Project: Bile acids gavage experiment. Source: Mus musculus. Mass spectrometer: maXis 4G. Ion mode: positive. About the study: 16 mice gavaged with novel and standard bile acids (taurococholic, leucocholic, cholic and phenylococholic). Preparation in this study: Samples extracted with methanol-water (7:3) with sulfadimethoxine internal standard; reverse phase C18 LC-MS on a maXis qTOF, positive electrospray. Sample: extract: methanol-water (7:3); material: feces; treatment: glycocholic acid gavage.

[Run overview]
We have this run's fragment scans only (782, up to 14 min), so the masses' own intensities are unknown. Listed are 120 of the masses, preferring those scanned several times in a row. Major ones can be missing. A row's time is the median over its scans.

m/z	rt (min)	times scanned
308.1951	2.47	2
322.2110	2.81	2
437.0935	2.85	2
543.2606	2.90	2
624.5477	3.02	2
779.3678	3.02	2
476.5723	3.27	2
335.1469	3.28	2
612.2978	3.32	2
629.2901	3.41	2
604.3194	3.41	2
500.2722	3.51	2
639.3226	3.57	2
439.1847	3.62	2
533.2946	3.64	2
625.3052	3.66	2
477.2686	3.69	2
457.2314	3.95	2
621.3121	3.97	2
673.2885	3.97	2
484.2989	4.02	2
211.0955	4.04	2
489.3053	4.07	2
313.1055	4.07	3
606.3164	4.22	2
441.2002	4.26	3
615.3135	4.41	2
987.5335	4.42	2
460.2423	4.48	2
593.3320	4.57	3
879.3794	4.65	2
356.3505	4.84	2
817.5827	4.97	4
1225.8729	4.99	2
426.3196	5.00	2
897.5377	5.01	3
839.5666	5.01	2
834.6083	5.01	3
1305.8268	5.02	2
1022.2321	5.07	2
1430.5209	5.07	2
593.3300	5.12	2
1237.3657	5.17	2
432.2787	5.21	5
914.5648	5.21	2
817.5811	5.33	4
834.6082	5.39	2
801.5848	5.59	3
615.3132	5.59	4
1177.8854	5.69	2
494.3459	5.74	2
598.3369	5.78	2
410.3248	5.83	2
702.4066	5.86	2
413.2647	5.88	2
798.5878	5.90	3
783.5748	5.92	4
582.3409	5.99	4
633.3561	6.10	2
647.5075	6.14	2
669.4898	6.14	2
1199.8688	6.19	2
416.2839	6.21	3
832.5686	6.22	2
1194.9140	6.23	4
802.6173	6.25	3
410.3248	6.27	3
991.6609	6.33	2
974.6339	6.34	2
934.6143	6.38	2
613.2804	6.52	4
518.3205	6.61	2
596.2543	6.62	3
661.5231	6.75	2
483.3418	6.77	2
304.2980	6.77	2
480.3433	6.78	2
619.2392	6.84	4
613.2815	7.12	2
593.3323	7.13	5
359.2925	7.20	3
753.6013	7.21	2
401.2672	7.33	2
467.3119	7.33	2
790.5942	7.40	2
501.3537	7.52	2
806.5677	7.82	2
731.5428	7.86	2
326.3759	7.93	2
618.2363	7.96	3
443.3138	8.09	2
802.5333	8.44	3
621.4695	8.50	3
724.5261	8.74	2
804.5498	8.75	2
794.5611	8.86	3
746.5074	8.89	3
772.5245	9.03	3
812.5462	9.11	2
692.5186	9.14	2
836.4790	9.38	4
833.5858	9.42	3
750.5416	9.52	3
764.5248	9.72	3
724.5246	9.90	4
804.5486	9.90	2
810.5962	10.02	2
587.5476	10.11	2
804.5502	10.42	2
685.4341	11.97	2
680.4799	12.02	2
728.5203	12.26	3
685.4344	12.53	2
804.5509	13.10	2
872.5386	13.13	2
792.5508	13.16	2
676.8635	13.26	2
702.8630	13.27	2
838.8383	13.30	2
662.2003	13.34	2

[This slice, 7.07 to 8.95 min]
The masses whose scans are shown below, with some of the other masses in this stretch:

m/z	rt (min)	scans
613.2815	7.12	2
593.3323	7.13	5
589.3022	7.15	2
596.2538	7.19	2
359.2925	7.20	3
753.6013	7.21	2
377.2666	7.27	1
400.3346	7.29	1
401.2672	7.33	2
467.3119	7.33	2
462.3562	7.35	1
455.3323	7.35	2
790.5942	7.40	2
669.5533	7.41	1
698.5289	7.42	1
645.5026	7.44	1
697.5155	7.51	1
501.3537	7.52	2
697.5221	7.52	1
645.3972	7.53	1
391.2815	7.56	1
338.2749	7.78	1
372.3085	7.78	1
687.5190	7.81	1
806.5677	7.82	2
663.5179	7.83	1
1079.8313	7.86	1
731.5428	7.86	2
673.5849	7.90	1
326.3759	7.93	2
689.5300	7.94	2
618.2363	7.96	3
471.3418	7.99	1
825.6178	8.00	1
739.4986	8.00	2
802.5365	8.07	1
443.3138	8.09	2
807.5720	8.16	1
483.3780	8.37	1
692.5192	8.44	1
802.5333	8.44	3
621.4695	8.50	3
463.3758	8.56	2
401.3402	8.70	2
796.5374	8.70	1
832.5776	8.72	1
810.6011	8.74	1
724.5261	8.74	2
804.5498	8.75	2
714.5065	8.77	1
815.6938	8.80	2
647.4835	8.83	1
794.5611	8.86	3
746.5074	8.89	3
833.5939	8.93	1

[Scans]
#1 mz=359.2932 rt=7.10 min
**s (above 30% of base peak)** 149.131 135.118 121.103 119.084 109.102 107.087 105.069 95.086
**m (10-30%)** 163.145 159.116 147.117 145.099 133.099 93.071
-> [M+H-H2O]+ of C24H40O3; best candidate, uncertain: Lithocholic acid, CC(CCC(=O)O)C1CCC2C3CCC4CC(O)CCC4(C)C3CCC12C. Estimated probability 0.57. Likely class: Steroids and steroid derivatives.
Peak assignments: m/z 159.116 C12H15+; m/z 147.117 C11H15+; m/z 135.118 C10H15+; m/z 121.103 C9H13+; m/z 109.102 C8H13+; m/z 107.087 C8H11+; m/z 105.069 C8H9+; m/z 95.086 C7H11+
Ranked candidates for C24H40O3 [M+H-H2O]+: Lithocholic acid, CC(CCC(=O)O)C1CCC2C3CCC4CC(O)CCC4(C)C3CCC12C: 0.57; CC(CCC(=O)O)C1CCC2C3CCC4CCCC(O)C4(C)C3CCC12C: 0.04; 7alpha-Hydroxy-5beta-cholan-24-oic Acid, CC(CCC(=O)O)C1CCC2C3C(O)CC4CCCCC4(C)C3CCC12C: 0.03; other: 0.36

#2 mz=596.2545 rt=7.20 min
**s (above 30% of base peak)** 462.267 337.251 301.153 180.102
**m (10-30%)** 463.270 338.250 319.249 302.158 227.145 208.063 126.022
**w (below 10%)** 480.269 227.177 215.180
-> Tentatively 3-Sulfocholyltaurine, CC(CCC(=O)NCCS(=O)(=O)O)C1CCC2C3C(O)CC4CC(OS(=O)(=O)O)CCC4(C)C3CC(O)C12C or a related isomer (C26H45NO10S2, [M+H]+). Estimated probability 0.51. Likely class: Steroids and steroid derivatives.
Peak assignments: m/z 462.267 C22H40NO9+; m/z 337.251 C24H33O+; m/z 215.180 C16H23+; m/z 208.063 C7H14NO4S+; m/z 180.102 C10H14NO2+; m/z 126.022 C2H8NO3S+
Ranked candidates for C26H45NO10S2 [M+H]+: 3-Sulfocholyltaurine, CC(CCC(=O)NCCS(=O)(=O)O)C1CCC2C3C(O)CC4CC(OS(=O)(=O)O)CCC4(C)C3CC(O)C12C: 0.24; other: 0.76

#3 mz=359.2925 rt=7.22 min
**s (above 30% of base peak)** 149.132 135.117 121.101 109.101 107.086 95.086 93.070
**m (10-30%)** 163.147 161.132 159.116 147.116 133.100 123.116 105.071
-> The ion is C24H39O2+. Estimated probability 1.00. Likely class: Steroids and steroid derivatives.
Peak assignments: m/z 161.132 C12H17+; m/z 159.116 C12H15+; m/z 149.132 C11H17+; m/z 147.116 C11H15+; m/z 135.117 C10H15+; m/z 133.100 C10H13+; m/z 121.101 C9H13+; m/z 109.101 C8H13+; m/z 107.086 C8H11+; m/z 95.086 C7H11+; m/z 93.070 C7H9+

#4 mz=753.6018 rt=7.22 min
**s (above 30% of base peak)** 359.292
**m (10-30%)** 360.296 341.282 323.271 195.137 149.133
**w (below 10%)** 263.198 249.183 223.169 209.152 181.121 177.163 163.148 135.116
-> Elutes with scan 1, and the two masses fit one molecule, C24H40O3, as [M+H-H2O]+ there and [2M+H]+ here. So this ion is probably C48H81O6+.

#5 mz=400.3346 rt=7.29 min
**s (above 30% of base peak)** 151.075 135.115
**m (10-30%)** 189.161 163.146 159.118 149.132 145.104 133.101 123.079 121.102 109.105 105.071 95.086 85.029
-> Fragments with one fitting formula: 133.101 C10H13+, 121.102 C9H13+, 105.071 C8H9+, 95.086 C7H11+, 85.029 C4H5O2+. Formula: undetermined. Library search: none.

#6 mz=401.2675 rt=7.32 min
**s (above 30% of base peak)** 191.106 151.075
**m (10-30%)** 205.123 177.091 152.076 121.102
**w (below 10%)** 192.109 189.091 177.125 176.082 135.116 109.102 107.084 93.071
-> [M+H]+ of C25H36O4; best candidate, uncertain: 11'-carboxy-gamma-tocotrienol, CC(=CCCC1(C)CCc2cc(O)c(C)c(C)c2O1)CCC=C(C)CCC(=O)O. Estimated probability 0.55. Likely class: Prenol lipids.
Peak assignments: m/z 205.123 C13H17O2+; m/z 191.106 C12H15O2+; m/z 189.091 C12H13O2+; m/z 177.091 C11H13O2+; m/z 151.075 C9H11O2+; m/z 121.102 C9H13+; m/z 109.102 C8H13+; m/z 107.084 C8H11+; m/z 93.071 C7H9+
Ranked candidates for C25H36O4 [M+H]+: 11'-carboxy-gamma-tocotrienol, CC(=CCCC1(C)CCc2cc(O)c(C)c(C)c2O1)CCC=C(C)CCC(=O)O: 0.55; other: 0.45

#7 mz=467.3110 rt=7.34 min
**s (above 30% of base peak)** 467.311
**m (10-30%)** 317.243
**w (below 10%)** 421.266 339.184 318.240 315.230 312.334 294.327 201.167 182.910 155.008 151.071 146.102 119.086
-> Tentative composition C23H48O7P+. A better scan would help confirm this.

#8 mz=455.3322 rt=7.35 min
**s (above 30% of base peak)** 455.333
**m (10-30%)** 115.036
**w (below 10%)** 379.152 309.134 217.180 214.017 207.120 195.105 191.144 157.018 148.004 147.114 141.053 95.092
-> Ion C24H48NaO6+, likely [M+Na]+ of C24H48O6; structure open. A better scan would help confirm this. Estimated probability 0.93.
Peak assignments: m/z 455.333 C24H48NaO6+ (precursor); m/z 217.180 C12H25O3+; m/z 191.144 C13H19O+; m/z 141.053 C5H10NaO3+; m/z 115.036 C3H8NaO3+

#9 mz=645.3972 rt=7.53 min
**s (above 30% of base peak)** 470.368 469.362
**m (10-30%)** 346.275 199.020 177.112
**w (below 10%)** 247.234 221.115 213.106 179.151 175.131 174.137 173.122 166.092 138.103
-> Ion C35H58NaO9+, likely [M+Na]+ of C35H58O9; structure open. A better scan would help confirm this. Estimated probability 0.88.
Peak assignments: m/z 469.362 C29H50NaO3+; m/z 221.115 C11H18NaO3+

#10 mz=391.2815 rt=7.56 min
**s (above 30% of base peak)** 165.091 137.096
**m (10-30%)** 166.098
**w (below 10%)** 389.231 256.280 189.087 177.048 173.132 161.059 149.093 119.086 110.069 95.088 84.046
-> [M+H]+ of C24H38O4; best candidate, uncertain: 9'-Carboxy-alpha-chromanol, Cc1c(C)c2c(c(C)c1O)CCC(C)(CCCC(C)CCCC(C)C(=O)O)O2. Estimated probability 0.59.
Peak assignments: m/z 173.132 C13H17+; m/z 166.098 C10H14O2+•; m/z 165.091 C10H13O2+; m/z 161.059 C10H9O2+; m/z 137.096 C9H13O+; m/z 119.086 C9H11+
Ranked candidates for C24H38O4 [M+H]+: 9'-Carboxy-alpha-chromanol, Cc1c(C)c2c(c(C)c1O)CCC(C)(CCCC(C)CCCC(C)C(=O)O)O2: 0.59; other: 0.41

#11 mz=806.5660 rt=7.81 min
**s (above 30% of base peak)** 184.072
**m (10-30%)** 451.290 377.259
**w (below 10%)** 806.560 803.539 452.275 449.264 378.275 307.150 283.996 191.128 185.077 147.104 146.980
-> Ion C46H81NO8P+, likely [M+H]+ of C46H80NO8P; structure open. Estimated probability 0.91.
Peak assignments: m/z 452.275 C21H43NO7P+; m/z 449.264 C22H42O7P+; m/z 378.275 C19H41NO4P+; m/z 184.072 C5H15NO4P+

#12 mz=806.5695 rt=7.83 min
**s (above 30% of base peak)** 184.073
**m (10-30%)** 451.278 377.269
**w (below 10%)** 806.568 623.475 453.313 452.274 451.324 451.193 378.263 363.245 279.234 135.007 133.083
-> Ion C46H81NO8P+, likely [M+H]+ of C46H80NO8P; structure open. A better scan would help confirm this. Estimated probability 0.85.
Peak assignments: m/z 806.568 C46H81NO8P+ (precursor); m/z 453.313 C26H46O4P+; m/z 378.263 C22H36NO4+; m/z 377.269 C23H37O4+; m/z 279.234 C18H31O2+; m/z 184.073 C5H15NO4P+

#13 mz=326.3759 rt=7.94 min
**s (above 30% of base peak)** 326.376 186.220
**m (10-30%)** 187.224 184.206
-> Tentative composition C22H48N+. A better scan would help confirm this.

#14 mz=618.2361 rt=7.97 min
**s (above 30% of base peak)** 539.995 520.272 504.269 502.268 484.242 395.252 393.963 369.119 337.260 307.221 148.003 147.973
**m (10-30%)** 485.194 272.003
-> Tentative composition C26H45NNaO10S2+. Estimated probability 0.55.
Peak assignments: m/z 520.272 C26H43NNaO6S+ (H2O4S lost); m/z 484.242 C21H42NO7S2+; m/z 337.260 C17H37O6+

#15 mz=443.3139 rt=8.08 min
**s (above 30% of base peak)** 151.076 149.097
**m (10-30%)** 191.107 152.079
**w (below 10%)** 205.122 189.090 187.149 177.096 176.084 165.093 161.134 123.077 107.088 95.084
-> Tentatively CC(=CCCC1(C)CCc2c(C)c(O)cc(C)c2O1)CCC=C(C)CCCC(C)C(=O)O or a related isomer (C28H42O4, [M+H]+). Estimated probability 0.51. Likely class: Prenol lipids.
Peak assignments: m/z 205.122 C13H17O2+; m/z 191.107 C12H15O2+; m/z 189.090 C12H13O2+; m/z 165.093 C10H13O2+; m/z 151.076 C9H11O2+; m/z 149.097 C10H13O+
Ranked candidates for C28H42O4 [M+H]+: CC(=CCCC1(C)CCc2c(C)c(O)cc(C)c2O1)CCC=C(C)CCCC(C)C(=O)O: 0.08; COc1cc(C)c2c(c1)CCC(C)(CCC=C(C)CCC=C(C)CCCC(C)C(=O)O)O2: 0.08; CC(=CCCC1(C)CCc2cc(O)c(C)c(C)c2O1)CCC=C(C)CCCC(C)C(=O)O (in silico): 0.07; COC(=O)C(C)CCCC(C)=CCCC(C)=CCCC1(C)CCc2cc(O)cc(C)c2O1: 0.04; other: 0.73

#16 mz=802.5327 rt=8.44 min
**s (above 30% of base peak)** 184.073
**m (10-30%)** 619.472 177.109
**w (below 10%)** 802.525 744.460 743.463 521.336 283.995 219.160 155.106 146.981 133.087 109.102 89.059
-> Tentative composition C46H77NO8P+. Estimated probability 0.80.
Peak assignments: m/z 744.460 C42H67NO8P+ (C4H10 lost); m/z 743.463 C43H68O8P+ (C3H9N lost); m/z 283.995 C10H7NO7P+; m/z 219.160 C11H23O4+; m/z 184.073 C5H15NO4P+; m/z 155.106 C9H15O2+; m/z 109.102 C8H13+

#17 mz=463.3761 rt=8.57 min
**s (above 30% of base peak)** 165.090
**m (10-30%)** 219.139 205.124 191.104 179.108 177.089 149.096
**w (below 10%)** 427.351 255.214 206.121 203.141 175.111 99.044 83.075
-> Ion C29H51O4+, likely [M+H]+ of C29H50O4; structure open. A better scan would help confirm this. Estimated probability 0.73.
Peak assignments: m/z 219.139 C14H19O2+; m/z 179.108 C11H15O2+; m/z 175.111 C12H15O+; m/z 165.090 C10H13O2+; m/z 149.096 C10H13O+; m/z 99.044 C5H7O2+

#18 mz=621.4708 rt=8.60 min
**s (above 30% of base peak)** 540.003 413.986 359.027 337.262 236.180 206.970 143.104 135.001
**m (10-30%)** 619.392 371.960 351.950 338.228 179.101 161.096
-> Tentative composition C35H66NaO7+. A better scan would help confirm this. Some main peaks are unassigned, so the spectrum may be mixed.

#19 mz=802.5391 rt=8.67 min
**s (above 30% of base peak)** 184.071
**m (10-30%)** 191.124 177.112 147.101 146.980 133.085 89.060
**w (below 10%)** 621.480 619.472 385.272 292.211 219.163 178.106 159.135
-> Tentative composition C46H77NO8P+. A better scan would help confirm this.

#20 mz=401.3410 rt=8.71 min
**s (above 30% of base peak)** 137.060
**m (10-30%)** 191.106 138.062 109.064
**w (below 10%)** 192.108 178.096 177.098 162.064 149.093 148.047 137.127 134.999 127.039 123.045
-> The ion is C27H45O2+. A better scan would help confirm this. Estimated probability 0.95.
Peak assignments: m/z 191.106 C12H15O2+; m/z 137.060 C8H9O2+; m/z 123.045 C7H7O2+; m/z 109.064 C7H9O+
Ranked candidates for C27H44O2 [M+H]+: CC(=CCCC1(C)CCc2cc(O)cc(C)c2O1)CCCC(C)CCCC(C)C: 0.28; other: 0.72

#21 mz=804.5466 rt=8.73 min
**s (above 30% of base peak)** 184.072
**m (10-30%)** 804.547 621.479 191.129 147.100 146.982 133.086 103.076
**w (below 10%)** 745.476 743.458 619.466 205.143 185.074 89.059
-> Tentative composition C46H79NO8P+. Estimated probability 0.89. Likely class: Glycerophospholipids.
Peak assignments: m/z 804.547 C46H79NO8P+ (precursor); m/z 745.476 C43H70O8P+ (C3H9N lost); m/z 205.143 C10H21O4+; m/z 191.129 C9H19O4+; m/z 103.076 C5H11O2+

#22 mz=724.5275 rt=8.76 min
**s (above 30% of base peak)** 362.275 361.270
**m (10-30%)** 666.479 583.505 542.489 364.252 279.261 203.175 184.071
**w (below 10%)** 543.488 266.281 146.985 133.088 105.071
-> Tentative composition C41H75NO7P+. Some main peaks are unassigned, so the spectrum may be mixed.

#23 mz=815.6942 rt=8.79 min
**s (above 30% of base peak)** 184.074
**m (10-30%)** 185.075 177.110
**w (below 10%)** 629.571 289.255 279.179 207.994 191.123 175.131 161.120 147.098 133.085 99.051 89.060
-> Lipid: SM 42:1;O2 (C47H95N2O6P, [M+H]+). Sum composition; the individual chains are not resolved.
Peak assignments: m/z 289.255 C20H33O+; m/z 184.074 C5H15NO4P+

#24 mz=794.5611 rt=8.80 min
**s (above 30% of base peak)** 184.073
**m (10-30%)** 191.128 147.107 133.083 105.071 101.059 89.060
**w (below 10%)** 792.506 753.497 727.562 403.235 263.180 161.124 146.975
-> Tentative composition C45H81NO8P+. Estimated probability 0.74.
Peak assignments: m/z 727.562 C42H80O7P+ (C3HNO lost); m/z 191.128 C9H19O4+; m/z 184.073 C5H15NO4P+; m/z 105.071 C8H9+; m/z 101.059 C5H9O2+

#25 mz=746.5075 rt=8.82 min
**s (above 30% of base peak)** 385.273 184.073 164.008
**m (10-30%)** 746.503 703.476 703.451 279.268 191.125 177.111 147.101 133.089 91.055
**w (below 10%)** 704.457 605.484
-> Tentative composition C43H73NO7P+. Estimated probability 0.74.
Peak assignments: m/z 703.476 C41H68O7P+ (C2H5N lost); m/z 279.268 C19H35O+; m/z 184.073 C5H15NO4P+; m/z 147.101 C7H15O3+; m/z 133.089 C9H11N+•; m/z 91.055 C7H7+

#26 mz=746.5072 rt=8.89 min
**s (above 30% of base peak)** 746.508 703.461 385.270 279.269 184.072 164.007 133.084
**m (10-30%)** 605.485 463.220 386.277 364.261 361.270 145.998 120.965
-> Tentative composition C43H73NO7P+. A better scan would help confirm this. Estimated probability 0.72.
Peak assignments: m/z 746.508 C43H73NO7P+ (precursor); m/z 703.461 C40H66NO7P+•; m/z 385.270 C18H42O6P+; m/z 364.261 C18H39NO4P+; m/z 279.269 C19H35O+; m/z 184.072 C5H15NO4P+

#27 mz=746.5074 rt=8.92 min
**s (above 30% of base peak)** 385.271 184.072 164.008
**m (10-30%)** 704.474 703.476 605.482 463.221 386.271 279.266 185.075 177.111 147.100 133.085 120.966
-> Tentative composition C43H73NO7P+. Estimated probability 0.74.
Peak assignments: m/z 704.474 C41H69O7P+•; m/z 703.476 C41H68O7P+ (C2H5N lost); m/z 386.271 C24H36NO3+; m/z 385.271 C18H42O6P+; m/z 184.072 C5H15NO4P+

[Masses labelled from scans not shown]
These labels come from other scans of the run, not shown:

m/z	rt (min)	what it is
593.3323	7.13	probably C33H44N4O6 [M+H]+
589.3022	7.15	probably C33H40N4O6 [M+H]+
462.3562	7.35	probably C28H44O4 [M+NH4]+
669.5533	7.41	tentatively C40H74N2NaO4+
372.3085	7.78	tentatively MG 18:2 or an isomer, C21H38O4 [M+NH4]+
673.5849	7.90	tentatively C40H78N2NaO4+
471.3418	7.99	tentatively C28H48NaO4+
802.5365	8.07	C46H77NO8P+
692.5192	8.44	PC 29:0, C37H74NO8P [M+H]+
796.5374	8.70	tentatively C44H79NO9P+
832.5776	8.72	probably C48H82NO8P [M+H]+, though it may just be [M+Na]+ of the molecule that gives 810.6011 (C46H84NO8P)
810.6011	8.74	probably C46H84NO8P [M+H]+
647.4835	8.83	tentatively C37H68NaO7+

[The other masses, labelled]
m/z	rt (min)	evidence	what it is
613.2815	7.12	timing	probably [M+NH4]+ of the molecule that gives 596.2538 (tentatively 3-Sulfocholyltaurine or an isomer)
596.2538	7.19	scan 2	tentatively 3-Sulfocholyltaurine or an isomer, C26H45NO10S2 [M+H]+
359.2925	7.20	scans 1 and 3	tentatively Lithocholic acid, C24H40O3 [M+H-H2O]+
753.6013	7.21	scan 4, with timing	probably [2M+H]+ of the molecule that gives 359.2925 (tentatively Lithocholic acid)
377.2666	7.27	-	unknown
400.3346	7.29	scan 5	unknown
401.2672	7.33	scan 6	tentatively 11'-carboxy-gamma-tocotrienol, C25H36O4 [M+H]+
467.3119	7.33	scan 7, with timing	tentatively C23H48O7P+, though it may just be [M+Na]+ of the molecule that gives 462.3562 (C28H44O4)
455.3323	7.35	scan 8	probably C24H48O6 [M+Na]+
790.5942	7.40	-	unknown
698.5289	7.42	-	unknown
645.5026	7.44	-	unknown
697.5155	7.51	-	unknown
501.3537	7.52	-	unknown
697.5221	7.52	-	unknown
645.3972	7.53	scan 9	probably C35H58O9 [M+Na]+
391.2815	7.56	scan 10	tentatively 9'-Carboxy-alpha-chromanol, C24H38O4 [M+H]+
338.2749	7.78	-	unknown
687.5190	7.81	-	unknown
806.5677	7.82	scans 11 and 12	probably C46H80NO8P [M+H]+
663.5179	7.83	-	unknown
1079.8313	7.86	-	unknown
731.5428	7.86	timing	probably [2M+Na]+ of the molecule that gives 372.3085 (tentatively MG 18:2 or an isomer)
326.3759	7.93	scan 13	tentatively C22H48N+
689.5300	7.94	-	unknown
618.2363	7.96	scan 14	tentatively C26H45NNaO10S2+
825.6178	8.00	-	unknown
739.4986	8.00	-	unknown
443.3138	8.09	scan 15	tentatively CC(=CCCC1(C)CCc2c(C)c(O)cc(C)c2O1)CCC=C(C)CCCC(C)C(=O)O or an isomer, C28H42O4 [M+H]+
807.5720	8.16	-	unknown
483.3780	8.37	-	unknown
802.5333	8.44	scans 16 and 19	tentatively C46H77NO8P+
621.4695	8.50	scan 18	tentatively C35H66NaO7+ (the spectrum may be mixed)
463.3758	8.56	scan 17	probably C29H50O4 [M+H]+
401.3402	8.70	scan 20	probably C27H45O2+
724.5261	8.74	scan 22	tentatively C41H75NO7P+ (the spectrum may be mixed)
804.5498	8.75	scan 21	tentatively C46H79NO8P+
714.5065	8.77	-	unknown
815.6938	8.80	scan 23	SM 42:1;O2, C47H95N2O6P [M+H]+
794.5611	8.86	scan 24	tentatively C45H81NO8P+
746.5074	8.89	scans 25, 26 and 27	tentatively C43H73NO7P+
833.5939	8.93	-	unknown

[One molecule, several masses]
- At 7.19 min, 2 masses probably come from one molecule, tentatively 3-Sulfocholyltaurine or an isomer (C26H45NO10S2): 596.2538 [M+H]+ and 613.2815 [M+NH4]+.
- At 7.20 min, 2 masses probably come from one molecule, tentatively Lithocholic acid (C24H40O3): 359.2925 [M+H-H2O]+ and 753.6013 [2M+H]+.
- At 7.78 min, 2 masses probably come from one molecule, tentatively MG 18:2 or an isomer (C21H38O4): 372.3085 [M+NH4]+ and 731.5428 [2M+Na]+.